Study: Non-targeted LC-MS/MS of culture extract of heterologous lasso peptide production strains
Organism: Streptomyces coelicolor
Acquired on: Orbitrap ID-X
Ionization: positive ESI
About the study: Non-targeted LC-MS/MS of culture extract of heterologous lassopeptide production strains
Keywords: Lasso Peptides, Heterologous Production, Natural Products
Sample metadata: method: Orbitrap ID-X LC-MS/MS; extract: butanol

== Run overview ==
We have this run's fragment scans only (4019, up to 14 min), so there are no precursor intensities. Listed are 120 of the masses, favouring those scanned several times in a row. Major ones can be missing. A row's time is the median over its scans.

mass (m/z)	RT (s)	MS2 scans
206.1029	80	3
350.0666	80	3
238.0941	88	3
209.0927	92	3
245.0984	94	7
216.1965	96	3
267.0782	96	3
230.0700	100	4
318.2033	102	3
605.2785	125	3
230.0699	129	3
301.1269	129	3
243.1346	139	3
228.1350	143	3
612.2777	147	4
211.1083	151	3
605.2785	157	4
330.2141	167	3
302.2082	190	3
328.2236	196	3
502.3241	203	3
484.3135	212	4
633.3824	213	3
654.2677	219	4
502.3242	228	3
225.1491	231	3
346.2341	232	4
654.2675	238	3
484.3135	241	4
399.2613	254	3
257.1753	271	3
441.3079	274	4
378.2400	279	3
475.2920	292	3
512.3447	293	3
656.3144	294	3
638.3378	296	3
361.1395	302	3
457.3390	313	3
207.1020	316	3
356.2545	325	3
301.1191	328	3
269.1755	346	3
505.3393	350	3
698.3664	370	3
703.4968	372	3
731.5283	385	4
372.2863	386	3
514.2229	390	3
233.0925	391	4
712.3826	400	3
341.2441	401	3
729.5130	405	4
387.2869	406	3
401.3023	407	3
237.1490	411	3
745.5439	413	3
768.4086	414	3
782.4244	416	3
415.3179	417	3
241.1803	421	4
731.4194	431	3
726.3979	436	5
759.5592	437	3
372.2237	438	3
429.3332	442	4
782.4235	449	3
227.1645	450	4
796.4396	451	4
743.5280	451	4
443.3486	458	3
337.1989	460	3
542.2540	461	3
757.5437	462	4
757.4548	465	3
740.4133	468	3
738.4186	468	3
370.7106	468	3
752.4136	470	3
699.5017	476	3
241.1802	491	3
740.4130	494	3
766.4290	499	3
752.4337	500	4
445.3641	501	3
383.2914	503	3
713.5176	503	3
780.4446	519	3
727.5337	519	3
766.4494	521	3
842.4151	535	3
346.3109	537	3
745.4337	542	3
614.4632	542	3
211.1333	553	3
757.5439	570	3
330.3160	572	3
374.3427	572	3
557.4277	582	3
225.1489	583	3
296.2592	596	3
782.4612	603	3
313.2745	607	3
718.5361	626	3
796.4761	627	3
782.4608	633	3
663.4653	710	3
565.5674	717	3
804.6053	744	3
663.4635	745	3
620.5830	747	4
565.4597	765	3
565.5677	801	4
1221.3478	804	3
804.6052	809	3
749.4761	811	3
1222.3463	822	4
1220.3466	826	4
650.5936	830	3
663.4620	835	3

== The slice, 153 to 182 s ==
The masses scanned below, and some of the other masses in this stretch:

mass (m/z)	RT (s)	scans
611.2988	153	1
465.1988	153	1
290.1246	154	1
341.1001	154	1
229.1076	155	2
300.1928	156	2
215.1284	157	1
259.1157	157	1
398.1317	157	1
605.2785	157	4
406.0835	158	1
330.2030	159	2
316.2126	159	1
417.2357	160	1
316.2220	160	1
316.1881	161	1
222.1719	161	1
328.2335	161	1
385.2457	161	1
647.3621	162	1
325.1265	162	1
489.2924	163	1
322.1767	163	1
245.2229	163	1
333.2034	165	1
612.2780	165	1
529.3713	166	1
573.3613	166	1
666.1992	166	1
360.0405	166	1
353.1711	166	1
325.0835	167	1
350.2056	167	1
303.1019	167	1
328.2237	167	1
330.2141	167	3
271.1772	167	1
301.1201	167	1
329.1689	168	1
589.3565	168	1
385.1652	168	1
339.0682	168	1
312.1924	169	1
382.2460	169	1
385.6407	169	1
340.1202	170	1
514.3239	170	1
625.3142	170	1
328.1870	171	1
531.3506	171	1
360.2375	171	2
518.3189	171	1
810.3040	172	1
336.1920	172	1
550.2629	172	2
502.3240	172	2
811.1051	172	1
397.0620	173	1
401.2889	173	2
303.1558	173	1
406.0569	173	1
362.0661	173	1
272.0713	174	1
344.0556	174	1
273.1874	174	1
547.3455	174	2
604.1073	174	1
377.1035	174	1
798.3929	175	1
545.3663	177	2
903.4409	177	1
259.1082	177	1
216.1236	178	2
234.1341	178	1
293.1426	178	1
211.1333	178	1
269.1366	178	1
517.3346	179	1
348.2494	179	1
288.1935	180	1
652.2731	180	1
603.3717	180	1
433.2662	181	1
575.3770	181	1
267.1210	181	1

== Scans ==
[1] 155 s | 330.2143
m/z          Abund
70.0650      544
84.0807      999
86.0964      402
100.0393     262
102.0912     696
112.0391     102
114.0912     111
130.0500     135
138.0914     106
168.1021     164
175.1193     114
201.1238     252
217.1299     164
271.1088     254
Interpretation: Best ion formula, uncertain: C14H28N5O4+. This spectrum alone may not be enough to confirm it. Estimated probability 0.65.
Peak assignments:
- 70.0650 C4H8N+
- 84.0807 C5H10N+
- 86.0964 C5H12N+
- 100.0393 C4H6NO2+
- 102.0912 C5H12NO+
- 112.0391 C5H6NO2+
- 114.0912 C6H12NO+
- 130.0500 C5H8NO3+
- 138.0914 C8H12NO+
- 168.1021 C9H14NO2+
- 175.1193 C6H15N4O2+
- 201.1238 C9H17N2O3+
- 217.1299 C8H17N4O3+

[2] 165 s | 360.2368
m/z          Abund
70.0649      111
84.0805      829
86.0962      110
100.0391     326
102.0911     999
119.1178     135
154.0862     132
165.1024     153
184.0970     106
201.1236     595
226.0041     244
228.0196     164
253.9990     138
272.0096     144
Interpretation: Small ions: 165.1024 C9H13N2O+, 154.0862 C8H12NO2+, 119.1178 C5H15N2O+, 100.0391 C4H6NO2+, 86.0962 C5H12N+, 84.0805 C5H10N+, 70.0649 C4H8N+. No confident formula. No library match.

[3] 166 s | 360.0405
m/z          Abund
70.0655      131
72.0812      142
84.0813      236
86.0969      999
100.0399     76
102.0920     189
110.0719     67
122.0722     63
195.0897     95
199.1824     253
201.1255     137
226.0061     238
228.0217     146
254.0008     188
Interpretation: Small ions: 102.0920 C5H12NO+, 100.0399 C4H6NO2+, 86.0969 C5H12N+, 84.0813 C5H10N+, 72.0812 C4H10N+, 70.0655 C4H8N+. No confident formula. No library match.

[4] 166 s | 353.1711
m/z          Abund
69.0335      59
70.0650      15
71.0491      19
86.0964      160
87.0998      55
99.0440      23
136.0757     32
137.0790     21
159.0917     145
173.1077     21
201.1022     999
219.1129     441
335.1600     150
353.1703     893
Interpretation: Ion C17H25N2O6+, likely [M+H]+ of C17H24N2O6; structure open. Estimated probability 0.90.
Peak assignments:
- 69.0335 C4H5O+
- 86.0964 C5H12N+
- 159.0917 C10H11N2+
- 201.1022 C12H13N2O+
- 219.1129 C12H15N2O2+
- 335.1600 C17H23N2O5+ (H2O lost)
- 353.1703 C17H25N2O6+ (precursor)

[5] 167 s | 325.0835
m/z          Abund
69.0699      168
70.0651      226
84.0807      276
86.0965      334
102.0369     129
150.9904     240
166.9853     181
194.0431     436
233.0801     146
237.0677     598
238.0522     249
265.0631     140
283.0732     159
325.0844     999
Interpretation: Neutral losses: C2H2O to 283.0732. Small ions: 86.0965 C5H12N+, 84.0807 C5H10N+, 70.0651 C4H8N+, 69.0699 C5H9+. No confident formula. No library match.

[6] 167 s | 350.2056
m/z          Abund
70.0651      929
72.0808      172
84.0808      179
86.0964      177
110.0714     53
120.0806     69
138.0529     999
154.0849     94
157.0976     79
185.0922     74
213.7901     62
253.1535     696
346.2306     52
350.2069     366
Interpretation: Tentatively Leu-Val-Pro, CC(C)CC(N)C(=O)NC(C(=O)N1CCCC1C(=O)O)C(C)C or a related isomer (C16H29N3O4, [M+Na]+). Estimated probability 0.51. Likely class: Carboxylic acids and derivatives. Another ion of the same compound would help confirm this.
Peak assignments:
- 70.0651 C4H8N+
- 72.0808 C4H10N+
- 84.0808 C5H10N+
- 86.0964 C5H12N+
- 110.0714 C5H8N3+
- 120.0806 C8H10N+
- 138.0529 C5H9NNaO2+
- 154.0849 C6H13NNaO2+
- 157.0976 C7H13N2O2+
- 185.0922 C8H13N2O3+
- 253.1535 C11H22N2NaO3+ (C5H7NO lost)
- 350.2069 C16H29N3NaO4+ (precursor)

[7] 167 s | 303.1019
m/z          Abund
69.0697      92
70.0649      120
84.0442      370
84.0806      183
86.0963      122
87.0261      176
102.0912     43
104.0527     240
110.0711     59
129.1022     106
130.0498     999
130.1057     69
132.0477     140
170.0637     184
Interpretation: Best ion formula, uncertain: C12H19N2O5S+. Estimated probability 0.65. Likely class: Carboxylic acids and derivatives.
Peak assignments:
- 69.0697 C5H9+
- 70.0649 C4H8N+
- 84.0442 C4H6NO+
- 84.0806 C5H10N+
- 86.0963 C5H12N+
- 87.0261 C4H7S+
- 102.0912 C5H12NO+
- 104.0527 C4H10NS+
- 129.1022 C6H13N2O+
- 130.0498 C5H8NO3+
- 132.0477 C5H10NOS+
- 170.0637 C8H12NOS+

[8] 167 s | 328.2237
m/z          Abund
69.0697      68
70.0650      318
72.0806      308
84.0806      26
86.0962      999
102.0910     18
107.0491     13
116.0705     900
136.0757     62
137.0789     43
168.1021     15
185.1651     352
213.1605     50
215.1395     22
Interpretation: Appears at about the same time as scan 6, and together they fit one molecule, C16H29N3O4, as [M+Na]+ there and [M+H]+ here. That would make the ion C16H30N3O4+.
Peak assignments:
- 69.0697 C5H9+
- 70.0650 C4H8N+
- 72.0806 C4H10N+
- 86.0962 C5H12N+
- 116.0705 C5H10NO2+
- 136.0757 C8H10NO+
- 185.1651 C10H21N2O+
- 213.1605 C11H21N2O2+
Chance of each structure for C16H29N3O4 [M+H]+:
- Ile-Val-Pro, CCC(C)C(N)C(=O)NC(C(=O)N1CCCC1C(=O)O)C(C)C 10%
- Val-Ile-Pro, CCC(C)C(NC(=O)C(N)C(C)C)C(=O)N1CCCC1C(=O)O 8%
- Leu-Val-Pro, CC(C)CC(N)C(=O)NC(C(=O)N1CCCC1C(=O)O)C(C)C 6%
- Val-Leu-Pro, CC(C)CC(NC(=O)C(N)C(C)C)C(=O)N1CCCC1C(=O)O 4%
- none of these 72%

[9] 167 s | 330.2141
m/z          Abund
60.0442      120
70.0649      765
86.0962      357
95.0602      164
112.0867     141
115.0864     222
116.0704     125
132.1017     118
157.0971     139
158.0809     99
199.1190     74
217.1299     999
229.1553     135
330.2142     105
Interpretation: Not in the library, but it fragments like isoleucylarginine (CCC(C)C(N)C(=O)NC(CCCN=C(N)N)C(=O)O) offset by +42.0106 = +C2H2O. Formula C14H27N5O4, [M+H]+. The link is tentative.
Peak assignments:
- 70.0649 C4H8N+
- 86.0962 C5H12N+
- 112.0867 C5H10N3+
- 115.0864 C5H11N2O+
- 116.0704 C5H10NO2+
- 132.1017 C6H14NO2+
- 157.0971 C7H13N2O2+
- 158.0809 C7H12NO3+
- 199.1190 C8H15N4O2+
- 217.1299 C8H17N4O3+
- 229.1553 C11H21N2O3+
- 330.2142 C14H28N5O4+ (precursor)

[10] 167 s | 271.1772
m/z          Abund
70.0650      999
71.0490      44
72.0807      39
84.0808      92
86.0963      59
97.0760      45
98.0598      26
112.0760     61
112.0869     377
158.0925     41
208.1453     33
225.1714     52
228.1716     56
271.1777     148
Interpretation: Ion C12H23N4O3+, likely [M+H]+ of C12H22N4O3; structure open. Estimated probability 0.91. Likely class: Carboxylic acids and derivatives.
Peak assignments:
- 70.0650 C4H8N+
- 71.0490 C4H7O+
- 84.0808 C5H10N+
- 86.0963 C5H12N+
- 97.0760 C5H9N2+
- 112.0760 C6H10NO+
- 112.0869 C5H10N3+
- 158.0925 C6H12N3O2+
- 225.1714 C11H21N4O+ (CH2O2 lost)
- 228.1716 C11H22N3O2+ (HNCO lost)
- 271.1777 C12H23N4O3+ (precursor)

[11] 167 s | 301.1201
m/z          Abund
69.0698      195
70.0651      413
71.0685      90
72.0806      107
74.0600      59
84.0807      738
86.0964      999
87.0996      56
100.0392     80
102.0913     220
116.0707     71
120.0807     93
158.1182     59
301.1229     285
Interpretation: Small ions: 120.0807 C8H10N+, 116.0707 C5H10NO2+, 102.0913 C5H12NO+, 100.0392 C4H6NO2+, 86.0964 C5H12N+, 84.0807 C5H10N+, 74.0600 C3H8NO+, 72.0806 C4H10N+, 70.0651 C4H8N+, 69.0698 C5H9+. Formula candidates: C16H17N2O4+ 0.23. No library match.

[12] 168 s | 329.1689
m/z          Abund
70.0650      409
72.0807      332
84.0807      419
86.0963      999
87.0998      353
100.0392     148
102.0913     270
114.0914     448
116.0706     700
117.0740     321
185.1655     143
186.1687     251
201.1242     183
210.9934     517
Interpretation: Best ion formula, uncertain: C19H25N2OS+. Estimated probability 0.55. Likely class: Benzothiazines.
Peak assignments:
- 70.0650 C4H8N+
- 72.0807 C4H10N+
- 84.0807 C5H10N+
- 86.0963 C5H12N+
- 102.0913 C5H12NO+
- 114.0914 C6H12NO+
Chance of each structure for C19H25N2OS [M]+:
- Hydroxyethylpromethazine, CC(CN1c2ccccc2Sc2ccccc21)[N+](C)(C)CCO 49%
- none of these 51%

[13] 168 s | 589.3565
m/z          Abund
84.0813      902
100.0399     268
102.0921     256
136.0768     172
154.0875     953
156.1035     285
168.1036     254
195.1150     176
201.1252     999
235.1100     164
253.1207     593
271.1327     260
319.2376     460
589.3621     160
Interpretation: Composition C26H49N6O9+; not identified further. Estimated probability 0.92.
Peak assignments:
- 84.0813 C5H10N+
- 100.0399 C4H6NO2+
- 102.0921 C5H12NO+
- 201.1252 C12H15N3+•
- 235.1100 C15H13N3+•
- 253.1207 C13H13N6+
- 271.1327 C17H19O3+
- 319.2376 C19H31N2O2+
- 589.3621 C26H49N6O9+ (precursor)

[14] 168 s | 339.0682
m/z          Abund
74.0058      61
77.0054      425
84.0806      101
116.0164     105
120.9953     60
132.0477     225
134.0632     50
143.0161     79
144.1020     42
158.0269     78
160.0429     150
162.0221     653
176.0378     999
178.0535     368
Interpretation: Ion C11H19N2O6S2+, likely [M+H]+ of C11H18N2O6S2; structure open. Estimated probability 0.94. Likely class: Carboxylic acids and derivatives.
Peak assignments:
- 74.0058 C2H4NS+
- 77.0054 C2H5OS+
- 84.0806 C5H10N+
- 116.0164 C4H6NOS+
- 120.9953 C3H5O3S+
- 132.0477 C5H10NOS+
- 134.0632 C5H12NOS+
- 143.0161 C6H7O2S+
- 144.1020 C7H14NO2+
- 158.0269 C6H8NO2S+
- 160.0429 C6H10NO2S+
- 162.0221 C5H8NO3S+
- 176.0378 C6H10NO3S+
- 178.0535 C6H12NO3S+

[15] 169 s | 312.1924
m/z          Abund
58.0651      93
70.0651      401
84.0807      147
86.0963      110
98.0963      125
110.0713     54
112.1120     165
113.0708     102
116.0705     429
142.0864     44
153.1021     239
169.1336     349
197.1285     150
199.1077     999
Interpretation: Ion C15H26N3O4+, likely [M+H]+ of C15H25N3O4; structure open. Estimated probability 0.86. Likely class: Carboxylic acids and derivatives.
Peak assignments:
- 58.0651 C3H8N+
- 70.0651 C4H8N+
- 84.0807 C5H10N+
- 86.0963 C5H12N+
- 98.0963 C6H12N+
- 110.0713 C5H8N3+
- 112.1120 C7H14N+
- 113.0708 C5H9N2O+
- 116.0705 C5H10NO2+
- 142.0864 C7H12NO2+
- 153.1021 C8H13N2O+
- 169.1336 C9H17N2O+
- 197.1285 C10H17N2O2+
- 199.1077 C9H15N2O3+
Chance of each structure for C15H25N3O4 [M+H]+:
- CC(C)CC1NC(C)N(CC(=O)N2CCCC2C(=O)O)C1=O (in silico) 14%
- CC=C(NC(=O)C(N)CC(C)C)C(=O)N1CCCC1C(=O)O (in silico) 3%
- none of these 83%

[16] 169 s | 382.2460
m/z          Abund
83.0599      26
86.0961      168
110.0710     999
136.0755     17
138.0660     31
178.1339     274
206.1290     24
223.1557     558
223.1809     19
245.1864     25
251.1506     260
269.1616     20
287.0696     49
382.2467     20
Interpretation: Ion C18H32N5O4+, likely [M+H]+ of C18H31N5O4; structure open. Estimated probability 0.97. Likely class: Polypeptides.
Peak assignments:
- 86.0961 C5H12N+
- 110.0710 C5H8N3+
- 178.1339 C10H16N3+
- 223.1557 C11H19N4O+
- 251.1506 C12H19N4O2+
- 382.2467 C18H32N5O4+ (precursor)
Chance of each structure for C18H31N5O4 [M+H]+:
- CC(C)CC(N)C(=O)NC(Cc1cnc[nH]1)C(=O)NC(CC(C)C)C(=O)O 15%
- CCC(C)C(NC(=O)C(Cc1cnc[nH]1)NC(=O)C(N)CC(C)C)C(=O)O 9%
- CCC(C)C(N)C(=O)NC(Cc1cnc[nH]1)C(=O)NC(CC(C)C)C(=O)O 5%
- CCC(C)C(N)C(=O)NC(Cc1cnc[nH]1)C(=O)NC(C(=O)O)C(C)CC 4%
- none of these 67%

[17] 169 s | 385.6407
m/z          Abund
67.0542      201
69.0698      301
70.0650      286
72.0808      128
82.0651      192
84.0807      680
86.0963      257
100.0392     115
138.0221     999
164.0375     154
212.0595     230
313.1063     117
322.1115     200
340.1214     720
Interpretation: Small ions: 100.0392 C4H6NO2+, 86.0963 C5H12N+, 84.0807 C5H10N+, 82.0651 C5H8N+, 72.0808 C4H10N+, 70.0650 C4H8N+, 69.0698 C5H9+, 67.0542 C5H7+. No confident formula. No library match.

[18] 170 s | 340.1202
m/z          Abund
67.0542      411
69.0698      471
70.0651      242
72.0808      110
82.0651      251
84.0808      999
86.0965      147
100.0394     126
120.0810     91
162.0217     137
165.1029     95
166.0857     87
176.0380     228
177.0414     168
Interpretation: Small ions: 120.0810 C8H10N+, 100.0394 C4H6NO2+, 86.0965 C5H12N+, 84.0808 C5H10N+, 82.0651 C5H8N+, 72.0808 C4H10N+, 70.0651 C4H8N+, 69.0698 C5H9+, 67.0542 C5H7+. No confident formula. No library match.

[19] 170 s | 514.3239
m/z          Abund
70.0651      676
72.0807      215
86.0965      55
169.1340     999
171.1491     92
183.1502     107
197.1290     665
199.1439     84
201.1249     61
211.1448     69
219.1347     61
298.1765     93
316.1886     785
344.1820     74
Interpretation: Ion C24H44N5O7+, likely [M+H]+ of C24H43N5O7; structure open. Estimated probability 0.72.
Peak assignments:
- 70.0651 C4H8N+
- 72.0807 C4H10N+
- 86.0965 C5H12N+
- 169.1340 C9H17N2O+
- 171.1491 C9H19N2O+
- 183.1502 C10H19N2O+
- 197.1290 C10H17N2O2+
- 199.1439 C10H19N2O2+
- 211.1448 C11H19N2O2+
- 219.1347 C9H19N2O4+
- 298.1765 C14H24N3O4+
- 344.1820 C15H26N3O6+
Chance of each structure for C24H43N5O7 [M+H]+:
- CC(C)C(N)C(=O)N1CCCC1C(=O)NC(C(=O)NC(C(=O)NC(C(=O)O)C(C)C)C(C)O)C(C)C (in silico) 10%
- CC(C)CC(N)C(=O)N1CCCC1C(=O)NC(C(=O)NC(CO)C(=O)NC(C(=O)O)C(C)C)C(C)C (in silico) 4%
- none of these 86%

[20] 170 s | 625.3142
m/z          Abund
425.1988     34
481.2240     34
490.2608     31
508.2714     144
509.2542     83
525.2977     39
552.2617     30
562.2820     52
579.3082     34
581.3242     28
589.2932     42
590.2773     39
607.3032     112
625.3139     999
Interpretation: Neutral losses: H2O to 607.3032, H2O + NH3 to 590.2773, 2 H2O to 589.2932, CH2O2 to 579.3082. No confident formula. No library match.

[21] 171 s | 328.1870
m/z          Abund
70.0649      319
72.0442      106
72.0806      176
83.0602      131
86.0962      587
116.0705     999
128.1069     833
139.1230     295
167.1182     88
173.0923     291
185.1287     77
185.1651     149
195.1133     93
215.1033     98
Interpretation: Ion C15H26N3O5+, likely [M+H]+ of C15H25N3O5; structure open. Estimated probability 0.96.
Peak assignments:
- 70.0649 C4H8N+
- 72.0442 C3H6NO+
- 72.0806 C4H10N+
- 83.0602 C4H7N2+
- 86.0962 C5H12N+
- 116.0705 C5H10NO2+
- 128.1069 C7H14NO+
- 139.1230 C8H15N2+
- 167.1182 C9H15N2O+
- 173.0923 C7H13N2O3+
- 185.1287 C9H17N2O2+
- 185.1651 C10H21N2O+
- 195.1133 C10H15N2O2+
- 215.1033 C9H15N2O4+

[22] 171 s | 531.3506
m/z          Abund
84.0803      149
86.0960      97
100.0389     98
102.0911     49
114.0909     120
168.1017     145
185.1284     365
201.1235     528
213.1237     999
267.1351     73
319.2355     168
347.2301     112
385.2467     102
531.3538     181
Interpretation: Ion C24H47N6O7+, likely [M+H]+ of C24H46N6O7; structure open. Estimated probability 0.97. Likely class: Fatty Acyls.
Peak assignments:
- 84.0803 C5H10N+
- 86.0960 C5H12N+
- 100.0389 C4H6NO2+
- 102.0911 C5H12NO+
- 114.0909 C6H12NO+
- 168.1017 C9H14NO2+
- 185.1284 C9H17N2O2+
- 201.1235 C9H17N2O3+
- 213.1237 C10H17N2O3+
- 347.2301 C15H31N4O5+
- 531.3538 C24H47N6O7+ (precursor)

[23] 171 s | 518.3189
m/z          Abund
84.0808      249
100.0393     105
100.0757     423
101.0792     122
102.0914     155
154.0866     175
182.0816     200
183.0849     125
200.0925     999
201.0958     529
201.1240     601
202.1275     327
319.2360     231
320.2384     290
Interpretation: Ion C23H44N5O8+, likely [M+H]+ of C23H43N5O8; structure open. Estimated probability 0.94.
Peak assignments:
- 84.0808 C5H10N+
- 100.0393 C4H6NO2+
- 100.0757 C5H10NO+
- 102.0914 C5H12NO+
- 154.0866 C8H12NO2+
- 182.0816 C9H12NO3+
- 201.1240 C9H17N2O3+
Chance of each structure for C23H43N5O8 [M+H]+:
- NCCCCCN(O)C(=O)CCC(=O)NCCCCCN(O)C(=O)CCC(=O)NCCCCC(=O)O (in silico) 9%
- CC(C)C(NC(=O)CCC(=O)N(O)CCCCCNC(=O)CCC(=O)N(O)CCCCCN)C(=O)O (in silico) 8%
- none of these 83%

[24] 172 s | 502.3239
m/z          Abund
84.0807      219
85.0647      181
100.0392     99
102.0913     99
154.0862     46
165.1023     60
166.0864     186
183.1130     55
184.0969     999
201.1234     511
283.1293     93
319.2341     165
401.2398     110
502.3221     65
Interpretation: Tentatively NCCCCCN(O)C(=O)CCC(=O)NCCCCCN(O)C(=O)CCC(=O)NCCCCC=O (C23H43N5O7, [M+H]+). Estimated probability 0.69. Likely class: Fatty Acyls.
Peak assignments:
- 84.0807 C5H10N+
- 85.0647 C5H9O+
- 100.0392 C4H6NO2+
- 102.0913 C5H12NO+
- 154.0862 C8H12NO2+
- 165.1023 C9H13N2O+
- 166.0864 C9H12NO2+
- 183.1130 C9H15N2O2+
- 184.0969 C9H14NO3+
- 201.1234 C9H17N2O3+
- 283.1293 C13H19N2O5+
- 319.2341 C14H31N4O4+
- 401.2398 C18H33N4O6+
- 502.3221 C23H44N5O7+ (precursor)
Chance of each structure for C23H43N5O7 [M+H]+:
- NCCCCCN(O)C(=O)CCC(=O)NCCCCCN(O)C(=O)CCC(=O)NCCCCC=O 69%
- none of these 31%

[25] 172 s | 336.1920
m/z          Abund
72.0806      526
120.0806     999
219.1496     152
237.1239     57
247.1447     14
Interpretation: Ion C17H26N3O4+, likely [M+H]+ of C17H25N3O4; structure open. Estimated probability 1.00.
Peak assignments:
- 72.0806 C4H10N+
- 120.0806 C8H10N+
- 219.1496 C13H19N2O+
- 237.1239 C12H17N2O3+ (C5H9NO lost)

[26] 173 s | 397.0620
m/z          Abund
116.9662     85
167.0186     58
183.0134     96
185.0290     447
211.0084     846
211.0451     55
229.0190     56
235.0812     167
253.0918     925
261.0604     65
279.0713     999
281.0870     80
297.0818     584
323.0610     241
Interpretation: Formula only (level 4): ion C13H17O14+; adduct uncertain.
Peak assignments:
- 167.0186 C4H7O7+
- 183.0134 C4H7O8+
- 185.0290 C4H9O8+
- 211.0084 C5H7O9+
- 211.0451 C6H11O8+
- 235.0812 C9H15O7+
- 261.0604 C10H13O8+
- 279.0713 C10H15O9+
- 281.0870 C10H17O9+
- 297.0818 C10H17O10+ (C3O4 lost)
- 323.0610 C11H15O11+ (C2H2O3 lost)

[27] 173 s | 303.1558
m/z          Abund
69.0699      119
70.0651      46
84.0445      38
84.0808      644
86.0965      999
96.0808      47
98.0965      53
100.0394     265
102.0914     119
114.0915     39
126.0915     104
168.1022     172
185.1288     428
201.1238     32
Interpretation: Best ion formula, uncertain: C13H23N2O6+. Estimated probability 0.80.
Peak assignments:
- 69.0699 C5H9+
- 70.0651 C4H8N+
- 84.0808 C5H10N+
- 86.0965 C5H12N+
- 96.0808 C6H10N+
- 98.0965 C6H12N+
- 100.0394 C4H6NO2+
- 102.0914 C5H12NO+
- 126.0915 C7H12NO+
- 168.1022 C9H14NO2+
- 185.1288 C9H17N2O2+

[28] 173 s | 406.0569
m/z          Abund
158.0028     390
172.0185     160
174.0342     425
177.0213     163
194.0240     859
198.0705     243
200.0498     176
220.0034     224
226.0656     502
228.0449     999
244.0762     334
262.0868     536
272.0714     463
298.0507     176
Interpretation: Formula candidates: C16H17NNaO8S+ 0.12. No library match.

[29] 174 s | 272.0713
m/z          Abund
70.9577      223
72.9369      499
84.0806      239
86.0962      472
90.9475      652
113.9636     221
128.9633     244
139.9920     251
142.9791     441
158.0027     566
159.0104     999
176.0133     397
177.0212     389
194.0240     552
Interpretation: Probably not a sample metabolite as such: iron adduct ion, FeC11H20O4+. Estimated probability 0.93.

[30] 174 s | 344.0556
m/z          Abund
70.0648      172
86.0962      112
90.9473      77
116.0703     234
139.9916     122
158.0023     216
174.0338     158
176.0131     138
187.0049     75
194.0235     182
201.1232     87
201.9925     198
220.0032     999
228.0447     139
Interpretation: Level 4: C12H13N3O7S | [M+H]+.
Peak assignments:
- 70.0648 C4H8N+
- 116.0703 C5H10NO2+
- 139.9916 C4H2N3OS+
- 158.0023 C4H4N3O2S+
- 174.0338 C5H8N3O2S+
- 194.0235 C4H8N3O4S+
- 201.9925 C5H4N3O4S+
- 220.0032 C5H6N3O5S+
- 228.0447 C8H10N3O3S+

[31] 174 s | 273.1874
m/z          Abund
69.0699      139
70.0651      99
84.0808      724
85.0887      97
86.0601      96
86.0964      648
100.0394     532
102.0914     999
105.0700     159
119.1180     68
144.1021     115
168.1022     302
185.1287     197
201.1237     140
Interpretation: Small ions: 70.0651 C4H8N+, 69.0699 C5H9+. No confident formula. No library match.

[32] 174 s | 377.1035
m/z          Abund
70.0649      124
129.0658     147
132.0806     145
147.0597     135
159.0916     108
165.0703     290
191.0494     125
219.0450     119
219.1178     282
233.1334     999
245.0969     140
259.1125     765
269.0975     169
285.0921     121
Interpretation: Small ions: 159.0916 C10H11N2+, 132.0806 C9H10N+, 129.0658 C5H9N2O2+, 70.0649 C4H8N+. No confident formula. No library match.

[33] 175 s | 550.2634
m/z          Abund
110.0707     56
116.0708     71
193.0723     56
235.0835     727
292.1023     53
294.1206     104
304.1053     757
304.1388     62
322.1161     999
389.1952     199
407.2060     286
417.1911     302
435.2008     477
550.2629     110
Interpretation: Ion C24H36N7O8+, likely [M+H]+ of C24H35N7O8; structure open. Estimated probability 0.84. Likely class: Polypeptides.
Peak assignments:
- 110.0707 C5H8N3+
- 116.0708 C5H10NO2+
- 193.0723 C8H9N4O2+
- 235.0835 C10H11N4O3+
- 292.1023 C11H18NO8+
- 294.1206 C12H16N5O4+
- 304.1388 C13H22NO7+
- 550.2629 C24H36N7O8+ (precursor)

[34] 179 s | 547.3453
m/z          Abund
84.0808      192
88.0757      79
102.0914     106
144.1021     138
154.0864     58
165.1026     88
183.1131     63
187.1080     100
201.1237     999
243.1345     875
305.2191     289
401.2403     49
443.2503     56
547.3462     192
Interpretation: Tentatively CC(=O)N(O)CCCCCNC(=O)CCC(=O)N(O)CCCCCNC(=O)CCC(=O)N(O)CCCCN (C24H46N6O8, [M+H]+). Estimated probability 0.51. Likely class: Fatty Acyls.
Peak assignments:
- 84.0808 C5H10N+
- 88.0757 C4H10NO+
- 102.0914 C5H12NO+
- 144.1021 C7H14NO2+
- 154.0864 C8H12NO2+
- 165.1026 C9H13N2O+
- 183.1131 C9H15N2O2+
- 187.1080 C8H15N2O3+
- 201.1237 C9H17N2O3+
- 305.2191 C13H29N4O4+
- 401.2403 C18H33N4O6+
- 443.2503 C20H35N4O7+
- 547.3462 C24H47N6O8+ (precursor)
Chance of each structure for C24H46N6O8 [M+H]+:
- CC(=O)N(O)CCCCCNC(=O)CCC(=O)N(O)CCCCCNC(=O)CCC(=O)N(O)CCCCN 51%
- none of these 49%

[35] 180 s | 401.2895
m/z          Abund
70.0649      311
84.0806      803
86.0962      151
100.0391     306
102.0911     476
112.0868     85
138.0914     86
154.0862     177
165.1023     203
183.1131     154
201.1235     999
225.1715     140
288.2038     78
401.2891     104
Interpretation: Best ion formula, uncertain: C18H37N6O4+. This scan alone may not settle the call. Estimated probability 0.58.
Peak assignments:
- 70.0649 C4H8N+
- 84.0806 C5H10N+
- 86.0962 C5H12N+
- 100.0391 C4H6NO2+
- 102.0911 C5H12NO+
- 112.0868 C5H10N3+
- 138.0914 C8H12NO+
- 154.0862 C8H12NO2+
- 165.1023 C9H13N2O+
- 183.1131 C9H15N2O2+
- 201.1235 C9H17N2O3+
- 225.1715 C11H21N4O+
- 288.2038 C12H26N5O3+
- 401.2891 C18H37N6O4+ (precursor)

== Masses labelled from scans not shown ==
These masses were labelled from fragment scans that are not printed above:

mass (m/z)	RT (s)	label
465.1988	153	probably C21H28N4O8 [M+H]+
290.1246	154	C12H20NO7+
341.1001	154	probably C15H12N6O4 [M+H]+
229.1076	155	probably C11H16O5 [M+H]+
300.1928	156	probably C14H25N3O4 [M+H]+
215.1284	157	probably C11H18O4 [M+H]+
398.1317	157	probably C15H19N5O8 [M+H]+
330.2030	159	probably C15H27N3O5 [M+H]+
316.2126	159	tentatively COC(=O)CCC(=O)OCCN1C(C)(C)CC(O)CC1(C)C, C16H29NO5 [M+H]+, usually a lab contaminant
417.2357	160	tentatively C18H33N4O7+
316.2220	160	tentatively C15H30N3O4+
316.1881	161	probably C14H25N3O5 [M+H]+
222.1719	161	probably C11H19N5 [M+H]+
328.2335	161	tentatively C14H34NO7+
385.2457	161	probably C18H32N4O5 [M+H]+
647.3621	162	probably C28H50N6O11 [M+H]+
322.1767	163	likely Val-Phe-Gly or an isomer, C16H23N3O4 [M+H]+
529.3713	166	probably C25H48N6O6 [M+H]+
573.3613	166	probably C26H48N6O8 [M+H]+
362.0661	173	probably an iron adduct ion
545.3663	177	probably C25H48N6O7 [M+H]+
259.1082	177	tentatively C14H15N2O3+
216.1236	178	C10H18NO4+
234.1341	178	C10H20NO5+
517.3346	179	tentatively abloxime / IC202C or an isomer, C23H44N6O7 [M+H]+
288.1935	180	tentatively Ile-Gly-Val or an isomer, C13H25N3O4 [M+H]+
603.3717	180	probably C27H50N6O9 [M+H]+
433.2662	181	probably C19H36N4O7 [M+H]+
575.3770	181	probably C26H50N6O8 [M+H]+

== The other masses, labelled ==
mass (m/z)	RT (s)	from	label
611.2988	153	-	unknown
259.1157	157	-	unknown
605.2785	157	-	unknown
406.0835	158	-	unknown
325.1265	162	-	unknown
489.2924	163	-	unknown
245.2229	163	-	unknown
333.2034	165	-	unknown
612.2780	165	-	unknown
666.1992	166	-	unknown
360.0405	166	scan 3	unknown
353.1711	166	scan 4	probably C17H24N2O6 [M+H]+
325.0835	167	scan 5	unknown
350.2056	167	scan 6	tentatively Leu-Val-Pro or an isomer, C16H29N3O4 [M+Na]+
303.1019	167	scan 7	tentatively C12H19N2O5S+
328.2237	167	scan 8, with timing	probably [M+H]+ of the molecule that gives 350.2056 (tentatively Leu-Val-Pro or an isomer)
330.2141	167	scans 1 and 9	probably C14H27N5O4 [M+H]+
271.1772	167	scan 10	probably C12H22N4O3 [M+H]+
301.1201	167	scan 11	unknown
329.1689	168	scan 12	tentatively C19H25N2OS+
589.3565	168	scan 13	C26H49N6O9+
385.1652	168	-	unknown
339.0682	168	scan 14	probably C11H18N2O6S2 [M+H]+
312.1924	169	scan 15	probably C15H25N3O4 [M+H]+
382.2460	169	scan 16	probably C18H31N5O4 [M+H]+
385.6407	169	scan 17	unknown
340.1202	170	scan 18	unknown
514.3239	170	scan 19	probably C24H43N5O7 [M+H]+
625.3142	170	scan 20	unknown
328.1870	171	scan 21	probably C15H25N3O5 [M+H]+
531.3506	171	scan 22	probably C24H46N6O7 [M+H]+
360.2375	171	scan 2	unknown
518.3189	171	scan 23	probably C23H43N5O8 [M+H]+
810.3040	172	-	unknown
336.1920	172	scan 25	probably C17H25N3O4 [M+H]+
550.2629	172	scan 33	probably C24H35N7O8 [M+H]+
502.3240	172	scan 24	tentatively NCCCCCN(O)C(=O)CCC(=O)NCCCCCN(O)C(=O)CCC(=O)NCCCCC=O, C23H43N5O7 [M+H]+
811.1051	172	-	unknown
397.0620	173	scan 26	C13H17O14+
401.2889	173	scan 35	tentatively C18H37N6O4+
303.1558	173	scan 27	tentatively C13H23N2O6+
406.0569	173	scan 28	unknown
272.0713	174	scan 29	probably an iron adduct ion
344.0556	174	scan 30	probably C12H13N3O7S [M+H]+
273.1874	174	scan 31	unknown
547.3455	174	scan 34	tentatively CC(=O)N(O)CCCCCNC(=O)CCC(=O)N(O)CCCCCNC(=O)CCC(=O)N(O)CCCCN, C24H46N6O8 [M+H]+
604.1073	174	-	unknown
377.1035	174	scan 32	unknown
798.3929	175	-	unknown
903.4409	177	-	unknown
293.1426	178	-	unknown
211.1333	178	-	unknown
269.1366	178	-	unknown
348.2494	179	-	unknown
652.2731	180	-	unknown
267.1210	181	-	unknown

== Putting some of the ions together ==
- At 167 s, 2 masses probably come from one molecule, tentatively Leu-Val-Pro or an isomer (C16H29N3O4): 350.2056 [M+Na]+ and 328.2237 [M+H]+.